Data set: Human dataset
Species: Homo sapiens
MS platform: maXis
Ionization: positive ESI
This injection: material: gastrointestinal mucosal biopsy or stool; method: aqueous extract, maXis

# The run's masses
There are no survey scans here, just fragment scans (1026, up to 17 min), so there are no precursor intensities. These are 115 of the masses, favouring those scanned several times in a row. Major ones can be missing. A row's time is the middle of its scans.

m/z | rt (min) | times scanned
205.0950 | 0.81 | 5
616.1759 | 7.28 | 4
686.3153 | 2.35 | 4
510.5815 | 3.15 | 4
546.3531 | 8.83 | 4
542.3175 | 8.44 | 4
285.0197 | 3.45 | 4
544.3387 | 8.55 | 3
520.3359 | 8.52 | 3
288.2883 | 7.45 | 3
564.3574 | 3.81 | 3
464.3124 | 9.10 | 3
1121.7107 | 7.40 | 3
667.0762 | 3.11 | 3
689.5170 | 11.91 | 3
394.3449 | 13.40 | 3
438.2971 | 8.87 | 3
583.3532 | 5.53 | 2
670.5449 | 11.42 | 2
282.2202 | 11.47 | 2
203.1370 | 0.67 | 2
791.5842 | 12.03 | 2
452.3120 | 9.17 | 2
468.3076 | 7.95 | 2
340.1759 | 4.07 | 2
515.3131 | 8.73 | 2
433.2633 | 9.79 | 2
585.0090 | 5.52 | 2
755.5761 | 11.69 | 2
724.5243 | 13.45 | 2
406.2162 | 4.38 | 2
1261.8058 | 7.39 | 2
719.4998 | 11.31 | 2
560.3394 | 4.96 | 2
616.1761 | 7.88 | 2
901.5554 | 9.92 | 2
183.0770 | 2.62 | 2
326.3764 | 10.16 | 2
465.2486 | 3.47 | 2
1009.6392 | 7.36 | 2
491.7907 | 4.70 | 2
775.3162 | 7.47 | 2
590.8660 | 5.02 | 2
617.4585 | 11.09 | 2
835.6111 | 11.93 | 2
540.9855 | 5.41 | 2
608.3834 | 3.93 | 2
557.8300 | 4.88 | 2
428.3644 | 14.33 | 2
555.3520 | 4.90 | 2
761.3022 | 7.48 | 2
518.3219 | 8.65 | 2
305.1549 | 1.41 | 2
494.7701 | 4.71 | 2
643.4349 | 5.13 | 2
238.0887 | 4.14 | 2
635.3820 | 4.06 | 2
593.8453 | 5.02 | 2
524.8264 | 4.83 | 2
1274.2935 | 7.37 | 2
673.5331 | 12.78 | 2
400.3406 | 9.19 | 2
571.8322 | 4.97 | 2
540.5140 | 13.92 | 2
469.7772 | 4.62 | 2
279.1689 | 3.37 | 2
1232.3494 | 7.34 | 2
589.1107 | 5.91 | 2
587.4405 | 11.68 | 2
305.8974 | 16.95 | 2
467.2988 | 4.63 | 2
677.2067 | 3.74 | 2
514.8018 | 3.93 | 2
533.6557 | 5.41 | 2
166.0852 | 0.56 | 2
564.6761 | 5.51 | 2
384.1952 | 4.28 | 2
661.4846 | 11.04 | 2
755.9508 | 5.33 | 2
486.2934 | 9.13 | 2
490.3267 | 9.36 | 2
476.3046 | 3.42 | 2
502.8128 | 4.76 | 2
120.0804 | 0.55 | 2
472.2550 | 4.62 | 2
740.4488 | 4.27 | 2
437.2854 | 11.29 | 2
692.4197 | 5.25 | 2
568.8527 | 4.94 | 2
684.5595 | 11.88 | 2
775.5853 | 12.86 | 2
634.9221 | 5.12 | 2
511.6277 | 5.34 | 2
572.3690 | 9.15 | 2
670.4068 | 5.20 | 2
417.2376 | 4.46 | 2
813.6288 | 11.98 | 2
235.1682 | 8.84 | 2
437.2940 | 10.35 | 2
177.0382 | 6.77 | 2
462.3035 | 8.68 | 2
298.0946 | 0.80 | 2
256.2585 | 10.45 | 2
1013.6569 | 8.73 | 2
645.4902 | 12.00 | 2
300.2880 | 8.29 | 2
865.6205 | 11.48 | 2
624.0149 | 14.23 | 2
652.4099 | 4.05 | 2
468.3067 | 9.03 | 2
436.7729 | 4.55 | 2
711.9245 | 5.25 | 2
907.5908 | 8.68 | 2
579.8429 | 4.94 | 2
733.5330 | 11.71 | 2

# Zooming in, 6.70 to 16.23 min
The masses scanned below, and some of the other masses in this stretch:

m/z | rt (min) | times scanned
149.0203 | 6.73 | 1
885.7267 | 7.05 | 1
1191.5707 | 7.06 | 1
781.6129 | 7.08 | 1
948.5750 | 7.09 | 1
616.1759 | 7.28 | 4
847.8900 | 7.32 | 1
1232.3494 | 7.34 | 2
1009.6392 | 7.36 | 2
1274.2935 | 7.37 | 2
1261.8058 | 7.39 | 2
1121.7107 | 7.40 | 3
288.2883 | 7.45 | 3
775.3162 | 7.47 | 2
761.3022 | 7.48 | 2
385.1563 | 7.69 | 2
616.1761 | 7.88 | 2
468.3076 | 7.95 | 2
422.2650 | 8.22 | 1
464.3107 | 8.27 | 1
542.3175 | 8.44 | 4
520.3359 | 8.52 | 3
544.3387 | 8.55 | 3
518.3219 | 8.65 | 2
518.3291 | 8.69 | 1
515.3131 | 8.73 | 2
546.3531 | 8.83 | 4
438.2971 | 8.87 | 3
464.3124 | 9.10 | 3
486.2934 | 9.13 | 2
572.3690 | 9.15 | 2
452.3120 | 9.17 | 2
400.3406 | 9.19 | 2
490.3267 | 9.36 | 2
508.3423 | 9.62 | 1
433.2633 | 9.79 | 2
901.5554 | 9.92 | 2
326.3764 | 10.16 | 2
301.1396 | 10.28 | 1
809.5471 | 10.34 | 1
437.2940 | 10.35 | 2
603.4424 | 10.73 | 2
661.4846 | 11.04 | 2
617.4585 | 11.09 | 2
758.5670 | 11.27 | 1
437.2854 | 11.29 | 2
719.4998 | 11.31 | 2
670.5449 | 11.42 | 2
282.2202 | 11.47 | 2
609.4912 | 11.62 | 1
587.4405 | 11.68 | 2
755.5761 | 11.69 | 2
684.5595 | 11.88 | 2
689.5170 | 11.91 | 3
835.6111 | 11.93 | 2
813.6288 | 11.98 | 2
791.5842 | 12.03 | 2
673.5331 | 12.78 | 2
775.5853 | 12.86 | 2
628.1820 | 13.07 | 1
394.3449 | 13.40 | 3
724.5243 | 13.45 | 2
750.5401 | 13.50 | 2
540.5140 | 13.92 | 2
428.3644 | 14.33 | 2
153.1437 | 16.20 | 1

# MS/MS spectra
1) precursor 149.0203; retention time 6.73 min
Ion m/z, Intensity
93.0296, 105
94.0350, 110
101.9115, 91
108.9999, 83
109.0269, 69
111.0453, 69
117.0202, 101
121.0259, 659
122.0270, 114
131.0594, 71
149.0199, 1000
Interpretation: Ion formula probably C6H6NaO3+. Confidence 0.50.
Peak assignments: 93.0296: C4H6NaO+ (C2O2 lost) | 109.0269: C6H5O2+ (HNaO lost) | 121.0259: C5H6NaO2+ (CO lost) | 149.0199: C6H6NaO3+ (precursor)

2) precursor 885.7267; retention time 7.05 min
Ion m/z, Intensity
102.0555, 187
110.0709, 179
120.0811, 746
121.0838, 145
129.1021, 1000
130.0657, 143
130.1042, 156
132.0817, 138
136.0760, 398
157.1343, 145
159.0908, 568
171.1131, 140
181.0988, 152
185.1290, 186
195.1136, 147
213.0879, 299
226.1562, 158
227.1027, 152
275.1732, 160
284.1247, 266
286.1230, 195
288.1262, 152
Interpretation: Small ions: 136.0760 C8H10NO+, 120.0811 C8H10N+, 102.0555 C4H8NO2+. Often a marker: 136.0760 (tyrosine immonium), 120.0811 (phenylalanine immonium); isomers are possible.

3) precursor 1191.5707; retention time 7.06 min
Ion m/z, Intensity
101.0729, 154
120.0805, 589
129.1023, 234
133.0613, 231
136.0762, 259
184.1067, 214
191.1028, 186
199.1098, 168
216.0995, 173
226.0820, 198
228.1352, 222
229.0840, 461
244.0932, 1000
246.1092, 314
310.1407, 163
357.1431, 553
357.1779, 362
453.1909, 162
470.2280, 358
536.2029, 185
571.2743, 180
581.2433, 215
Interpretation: Small ions: 129.1023 C6H13N2O+, 120.0805 C8H10N+. Often a marker: 120.0805 (phenylalanine immonium); isomers are possible.

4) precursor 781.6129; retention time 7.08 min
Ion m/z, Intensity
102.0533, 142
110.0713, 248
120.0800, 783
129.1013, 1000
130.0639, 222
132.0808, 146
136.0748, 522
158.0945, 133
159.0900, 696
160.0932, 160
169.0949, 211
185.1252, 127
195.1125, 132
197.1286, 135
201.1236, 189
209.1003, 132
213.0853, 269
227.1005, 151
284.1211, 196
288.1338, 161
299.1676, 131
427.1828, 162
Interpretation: Small ions: 132.0808 C9H10N+, 120.0800 C8H10N+, 102.0533 C4H8NO2+. Often a marker: 120.0800 (phenylalanine immonium); isomers are possible.

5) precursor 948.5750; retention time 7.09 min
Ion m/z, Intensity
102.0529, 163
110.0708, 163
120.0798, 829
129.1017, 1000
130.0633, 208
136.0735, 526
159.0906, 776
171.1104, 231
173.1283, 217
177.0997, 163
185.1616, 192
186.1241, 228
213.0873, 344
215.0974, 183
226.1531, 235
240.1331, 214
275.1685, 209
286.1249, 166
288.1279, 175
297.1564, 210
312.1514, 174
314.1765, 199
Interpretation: Small ions: 120.0798 C8H10N+. Often a marker: 120.0798 (phenylalanine immonium); isomers are possible.

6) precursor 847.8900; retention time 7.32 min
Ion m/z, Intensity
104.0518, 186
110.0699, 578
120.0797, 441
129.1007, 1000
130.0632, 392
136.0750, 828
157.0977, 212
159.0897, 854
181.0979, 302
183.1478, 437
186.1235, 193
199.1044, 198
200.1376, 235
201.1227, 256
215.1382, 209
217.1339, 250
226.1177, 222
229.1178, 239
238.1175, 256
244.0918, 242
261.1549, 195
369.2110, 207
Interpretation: Small ions: 120.0797 C8H10N+. Often a marker: 120.0797 (phenylalanine immonium); isomers are possible.

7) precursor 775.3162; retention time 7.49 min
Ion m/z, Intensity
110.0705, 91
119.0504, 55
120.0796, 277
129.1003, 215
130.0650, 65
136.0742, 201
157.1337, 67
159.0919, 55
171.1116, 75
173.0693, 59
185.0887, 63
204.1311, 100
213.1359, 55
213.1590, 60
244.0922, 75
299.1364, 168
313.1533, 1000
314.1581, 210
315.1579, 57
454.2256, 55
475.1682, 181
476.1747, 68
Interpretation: Ion formula probably C40H47N4O12+. Confidence 0.61.
Peak assignments: 110.0705: C5H8N3+ | 120.0796: C8H10N+ | 129.1003: C6H13N2O+ | 130.0650: C9H8N+ | 136.0742: C8H10NO+ | 157.1337: C8H17N2O+ | 159.0919: C10H11N2+ | 171.1116: C8H15N2O2+ | 173.0693: C10H9N2O+ | 213.1359: C14H17N2+ | 213.1590: C11H21N2O2+ | 244.0922: C9H14N3O5+ | 299.1364: C17H19N2O3+ | 313.1533: C18H21N2O3+

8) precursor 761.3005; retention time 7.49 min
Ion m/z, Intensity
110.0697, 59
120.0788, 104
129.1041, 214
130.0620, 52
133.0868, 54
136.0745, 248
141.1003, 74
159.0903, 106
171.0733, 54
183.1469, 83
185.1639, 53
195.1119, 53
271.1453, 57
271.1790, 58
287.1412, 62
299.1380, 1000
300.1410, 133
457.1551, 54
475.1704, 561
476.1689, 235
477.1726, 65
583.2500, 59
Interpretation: Ion formula probably C39H45N4O12+. Confidence 0.61.
Chance of each structure for C39H44N4O12 [M+H]+: Bilirubin glucuronide, C=CC1=C(C)C(=Cc2[nH]c(Cc3[nH]c(C=C4NC(=O)C(C)=C4C=C)c(C)c3CCC(=O)O)c(CCC(=O)OC3OC(C(=O)O)C(O)C(O)C3O)c2C)NC1=O: 0.29 | mono(glucosyluronic acid)bilirubin, C=CC1=C(C)C(=Cc2[nH]c(Cc3[nH]c(C=C4NC(=O)C(C)=C4C=C)c(C)c3CCC(=O)OC3OC(C(=O)O)C(O)C(O)C3O)c(CCC(=O)O)c2C)NC1=O: 0.11 | C=CC1=C(C)C(=Cc2[nH]c(Cc3[nH]c(C=C4NC(=O)C(C)=C4C=C)c(C)c3CCC(=O)O)c(CCC(=O)OC3C(O)OC(C(=O)O)C(O)C3O)c2C)NC1=O: 0.05 | C=CC1=C(C)C(=CC2=NC(Cc3[nH]c(C=C4NC(=O)C(C)=C4C=C)c(C)c3CCC(=O)OC3OC(C(=O)O)C(O)C(O)C3O)C(CCC(=O)O)=C2C)NC1=O: 0.05 | something else: 0.50
Peak assignments: 110.0697: C5H8N3+ | 120.0788: C8H10N+ | 136.0745: C8H10NO+ | 141.1003: C7H13N2O+ | 159.0903: C10H11N2+ | 183.1469: C10H19N2O+ | 185.1639: C10H21N2O+ | 195.1119: C10H15N2O2+ | 271.1453: C21H19+ | 271.1790: C17H23N2O+ | 299.1380: C17H19N2O3+ | 476.1689: C27H26NO7+

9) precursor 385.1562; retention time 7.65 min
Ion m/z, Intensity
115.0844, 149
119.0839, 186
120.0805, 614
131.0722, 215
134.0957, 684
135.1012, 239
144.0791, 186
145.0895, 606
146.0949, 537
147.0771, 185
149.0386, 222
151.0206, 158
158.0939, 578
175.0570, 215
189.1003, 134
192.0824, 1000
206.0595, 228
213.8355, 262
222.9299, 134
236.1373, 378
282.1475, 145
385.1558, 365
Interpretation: Small ions: 134.0957 C9H12N+, 120.0805 C8H10N+. Often a marker: 120.0805 (phenylalanine immonium); isomers are possible.

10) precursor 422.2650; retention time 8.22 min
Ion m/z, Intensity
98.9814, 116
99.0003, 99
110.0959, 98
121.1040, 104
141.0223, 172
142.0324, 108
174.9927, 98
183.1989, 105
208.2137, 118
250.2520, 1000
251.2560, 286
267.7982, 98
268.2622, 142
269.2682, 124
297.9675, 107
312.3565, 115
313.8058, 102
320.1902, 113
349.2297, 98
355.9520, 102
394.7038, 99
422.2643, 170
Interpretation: Ion formula probably C20H41NO6P+. This scan alone may not settle the call.

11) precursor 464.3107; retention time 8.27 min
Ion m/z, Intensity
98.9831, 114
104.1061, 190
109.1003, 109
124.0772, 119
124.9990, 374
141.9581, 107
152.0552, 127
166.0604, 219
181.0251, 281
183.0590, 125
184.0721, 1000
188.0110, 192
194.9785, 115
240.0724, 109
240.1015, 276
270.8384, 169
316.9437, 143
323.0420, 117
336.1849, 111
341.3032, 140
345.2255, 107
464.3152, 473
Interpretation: Ion formula probably C23H47NO6P+.

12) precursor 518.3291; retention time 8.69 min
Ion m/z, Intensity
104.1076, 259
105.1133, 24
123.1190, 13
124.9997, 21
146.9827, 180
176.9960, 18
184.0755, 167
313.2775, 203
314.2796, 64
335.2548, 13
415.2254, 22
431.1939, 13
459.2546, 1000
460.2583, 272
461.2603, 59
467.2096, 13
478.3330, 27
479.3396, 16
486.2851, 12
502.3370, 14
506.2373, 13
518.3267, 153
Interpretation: Mass differences fit C3H9N to 459.2546. Small ions: 104.1076 C5H14NO+. Often a marker: 104.1076 (choline); isomers are possible.

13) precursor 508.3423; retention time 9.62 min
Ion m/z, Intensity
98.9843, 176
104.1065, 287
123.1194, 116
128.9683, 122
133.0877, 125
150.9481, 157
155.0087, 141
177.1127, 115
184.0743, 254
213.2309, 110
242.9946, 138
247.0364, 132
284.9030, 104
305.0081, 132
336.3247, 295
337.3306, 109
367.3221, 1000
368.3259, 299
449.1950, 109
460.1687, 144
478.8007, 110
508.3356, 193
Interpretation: Ion formula probably C25H51NO7P+.

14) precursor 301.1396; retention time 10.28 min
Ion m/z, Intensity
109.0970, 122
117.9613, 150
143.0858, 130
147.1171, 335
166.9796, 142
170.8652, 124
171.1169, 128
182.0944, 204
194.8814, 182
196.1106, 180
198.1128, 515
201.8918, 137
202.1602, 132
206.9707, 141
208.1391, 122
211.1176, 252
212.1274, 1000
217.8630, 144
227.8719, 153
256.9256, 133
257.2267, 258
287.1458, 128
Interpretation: Small ions: 147.1171 C11H15+, 143.0858 C11H11+.

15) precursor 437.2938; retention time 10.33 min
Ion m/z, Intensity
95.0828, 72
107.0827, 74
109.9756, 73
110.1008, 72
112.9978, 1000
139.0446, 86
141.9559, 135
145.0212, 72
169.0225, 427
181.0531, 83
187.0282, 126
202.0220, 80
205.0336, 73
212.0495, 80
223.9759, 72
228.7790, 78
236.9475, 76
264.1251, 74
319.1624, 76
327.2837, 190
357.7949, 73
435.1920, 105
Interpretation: Small ions: 169.0225 C6H5N2O4+.

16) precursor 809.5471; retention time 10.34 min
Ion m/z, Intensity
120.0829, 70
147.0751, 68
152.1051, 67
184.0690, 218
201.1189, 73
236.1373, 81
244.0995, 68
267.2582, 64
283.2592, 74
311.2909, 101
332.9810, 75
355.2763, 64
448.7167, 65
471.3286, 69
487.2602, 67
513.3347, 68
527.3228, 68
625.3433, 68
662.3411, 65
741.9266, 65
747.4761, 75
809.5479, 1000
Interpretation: Ion formula probably C44H83KO8P+. This ion alone may not settle the call.

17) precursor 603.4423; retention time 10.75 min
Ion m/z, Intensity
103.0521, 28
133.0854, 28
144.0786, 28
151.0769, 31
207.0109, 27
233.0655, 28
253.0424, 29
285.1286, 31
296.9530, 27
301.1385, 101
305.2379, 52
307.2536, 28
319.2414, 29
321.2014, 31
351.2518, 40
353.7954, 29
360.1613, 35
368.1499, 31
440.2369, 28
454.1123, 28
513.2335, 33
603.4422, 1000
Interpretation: Ion formula probably C31H64NaO9+. The call may need more than this one scan.

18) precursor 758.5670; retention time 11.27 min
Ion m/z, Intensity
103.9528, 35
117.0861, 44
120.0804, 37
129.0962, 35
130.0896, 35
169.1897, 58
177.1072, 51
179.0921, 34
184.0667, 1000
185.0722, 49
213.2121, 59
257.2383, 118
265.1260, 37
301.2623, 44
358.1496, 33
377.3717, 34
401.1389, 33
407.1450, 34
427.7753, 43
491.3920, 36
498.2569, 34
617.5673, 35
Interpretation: Ion formula C42H81NO8P+; adduct and structure open. Much of the strong signal is not assigned to this ion.

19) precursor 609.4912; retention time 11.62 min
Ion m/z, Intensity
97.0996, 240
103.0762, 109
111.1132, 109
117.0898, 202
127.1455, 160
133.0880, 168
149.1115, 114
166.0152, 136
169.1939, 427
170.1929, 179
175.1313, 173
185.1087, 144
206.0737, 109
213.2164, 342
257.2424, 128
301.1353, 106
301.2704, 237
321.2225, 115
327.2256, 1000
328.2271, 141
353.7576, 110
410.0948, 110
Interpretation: Small ions: 169.1939 C12H25+, 97.0996 C7H13+.

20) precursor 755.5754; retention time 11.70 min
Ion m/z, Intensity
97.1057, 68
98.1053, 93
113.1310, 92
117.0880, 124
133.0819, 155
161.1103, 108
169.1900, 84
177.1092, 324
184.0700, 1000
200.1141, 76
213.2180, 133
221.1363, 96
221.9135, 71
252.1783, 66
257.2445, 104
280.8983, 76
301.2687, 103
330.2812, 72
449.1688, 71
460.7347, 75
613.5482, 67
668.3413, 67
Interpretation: Ion formula probably C43H81NO7P+. What was isolated is the M+1 isotope of that ion.

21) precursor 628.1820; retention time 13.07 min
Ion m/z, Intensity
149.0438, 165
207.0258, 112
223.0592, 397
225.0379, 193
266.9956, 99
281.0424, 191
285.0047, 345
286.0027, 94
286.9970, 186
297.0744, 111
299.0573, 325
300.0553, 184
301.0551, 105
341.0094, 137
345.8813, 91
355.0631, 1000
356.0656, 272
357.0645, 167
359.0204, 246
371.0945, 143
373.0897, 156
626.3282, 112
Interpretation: Candidate ion formulas, none certain: C27H34NO16+ 0.11.

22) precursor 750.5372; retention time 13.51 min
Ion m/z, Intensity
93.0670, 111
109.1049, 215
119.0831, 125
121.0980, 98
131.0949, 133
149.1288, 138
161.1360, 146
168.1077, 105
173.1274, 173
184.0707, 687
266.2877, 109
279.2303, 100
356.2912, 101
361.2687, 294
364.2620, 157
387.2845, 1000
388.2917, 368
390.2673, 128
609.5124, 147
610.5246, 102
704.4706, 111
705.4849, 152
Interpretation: Ion formula probably C43H77NO7P+. Confidence 0.76.
Peak assignments: 184.0707: C5H15NO4P+ | 279.2303: C18H31O2+ | 356.2912: C24H38NO+ | 361.2687: C23H37O3+ | 364.2620: C25H34NO+ | 387.2845: C25H39O3+ | 610.5246: C37H73NO3P+ | 705.4849: C41H70O7P+ (C2H7N lost)

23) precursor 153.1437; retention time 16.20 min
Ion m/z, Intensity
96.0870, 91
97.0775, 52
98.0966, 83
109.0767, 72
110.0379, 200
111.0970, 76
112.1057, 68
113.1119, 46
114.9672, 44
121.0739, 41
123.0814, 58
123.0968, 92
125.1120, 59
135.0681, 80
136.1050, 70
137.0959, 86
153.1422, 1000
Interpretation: Mass differences fit C2H4 to 125.1120, C3H6 to 111.0970.

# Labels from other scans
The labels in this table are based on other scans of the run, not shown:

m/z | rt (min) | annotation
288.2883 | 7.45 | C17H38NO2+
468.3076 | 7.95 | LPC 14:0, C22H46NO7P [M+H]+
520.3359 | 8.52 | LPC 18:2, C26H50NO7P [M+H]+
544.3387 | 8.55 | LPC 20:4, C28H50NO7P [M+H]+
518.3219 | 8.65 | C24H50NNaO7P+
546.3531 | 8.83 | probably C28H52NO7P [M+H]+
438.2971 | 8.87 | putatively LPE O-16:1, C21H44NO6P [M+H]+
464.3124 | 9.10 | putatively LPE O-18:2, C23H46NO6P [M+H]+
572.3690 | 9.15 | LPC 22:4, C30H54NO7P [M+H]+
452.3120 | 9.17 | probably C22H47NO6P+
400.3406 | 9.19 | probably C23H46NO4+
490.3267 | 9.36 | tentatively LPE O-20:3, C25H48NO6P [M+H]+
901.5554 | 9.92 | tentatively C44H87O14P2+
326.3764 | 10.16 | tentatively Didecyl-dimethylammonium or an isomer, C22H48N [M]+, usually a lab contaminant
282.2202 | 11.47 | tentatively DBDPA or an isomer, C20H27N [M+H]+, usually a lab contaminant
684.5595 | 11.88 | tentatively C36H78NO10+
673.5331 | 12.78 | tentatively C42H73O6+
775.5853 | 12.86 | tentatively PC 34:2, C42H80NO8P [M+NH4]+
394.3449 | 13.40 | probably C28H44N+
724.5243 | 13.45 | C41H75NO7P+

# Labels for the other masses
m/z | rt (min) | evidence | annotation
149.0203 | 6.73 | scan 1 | tentatively C6H6NaO3+
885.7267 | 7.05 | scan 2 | unassigned
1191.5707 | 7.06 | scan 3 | unassigned
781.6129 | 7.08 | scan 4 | unassigned
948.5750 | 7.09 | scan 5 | unassigned
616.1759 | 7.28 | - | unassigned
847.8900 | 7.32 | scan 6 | unassigned
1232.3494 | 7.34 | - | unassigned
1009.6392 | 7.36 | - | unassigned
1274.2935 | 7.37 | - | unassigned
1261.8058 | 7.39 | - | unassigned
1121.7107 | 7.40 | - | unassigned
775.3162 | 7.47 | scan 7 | tentatively C40H47N4O12+
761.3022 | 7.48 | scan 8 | tentatively C39H45N4O12+
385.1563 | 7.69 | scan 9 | unassigned
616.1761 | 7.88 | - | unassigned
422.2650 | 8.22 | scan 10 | tentatively C20H41NO6P+
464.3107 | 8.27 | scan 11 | tentatively C23H47NO6P+
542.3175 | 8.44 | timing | probably [M+Na]+ of the molecule that gives 520.3359 (LPC 18:2)
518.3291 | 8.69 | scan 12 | unassigned
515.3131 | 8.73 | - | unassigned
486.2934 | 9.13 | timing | probably [M+Na]+ of the molecule that gives 464.3124 (putatively LPE O-18:2)
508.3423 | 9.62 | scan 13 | tentatively C25H51NO7P+
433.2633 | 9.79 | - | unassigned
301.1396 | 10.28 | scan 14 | unassigned
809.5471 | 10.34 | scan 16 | tentatively C44H83KO8P+
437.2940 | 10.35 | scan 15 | unassigned
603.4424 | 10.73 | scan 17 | tentatively C31H64NaO9+
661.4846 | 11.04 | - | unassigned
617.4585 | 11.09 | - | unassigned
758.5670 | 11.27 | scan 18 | probably C42H81NO8P+ (the spectrum may be mixed)
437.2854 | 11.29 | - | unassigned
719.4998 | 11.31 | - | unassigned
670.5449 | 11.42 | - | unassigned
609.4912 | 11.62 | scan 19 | unassigned
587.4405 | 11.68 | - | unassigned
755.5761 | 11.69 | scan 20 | perhaps an isotope peak of C43H81NO7P+
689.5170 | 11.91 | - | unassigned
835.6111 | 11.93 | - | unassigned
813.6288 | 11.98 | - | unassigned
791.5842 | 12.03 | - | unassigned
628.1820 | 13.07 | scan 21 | unassigned
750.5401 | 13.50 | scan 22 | tentatively C43H77NO7P+
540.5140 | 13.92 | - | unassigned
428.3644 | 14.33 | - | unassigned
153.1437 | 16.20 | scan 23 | unassigned

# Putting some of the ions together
- At 8.52 min, 2 masses probably come from one molecule, LPC 18:2 (C26H50NO7P): 520.3359 [M+H]+ and 542.3175 [M+Na]+.
- At 9.10 min, 2 masses probably come from one molecule, putatively LPE O-18:2 (C23H46NO6P): 464.3124 [M+H]+ and 486.2934 [M+Na]+.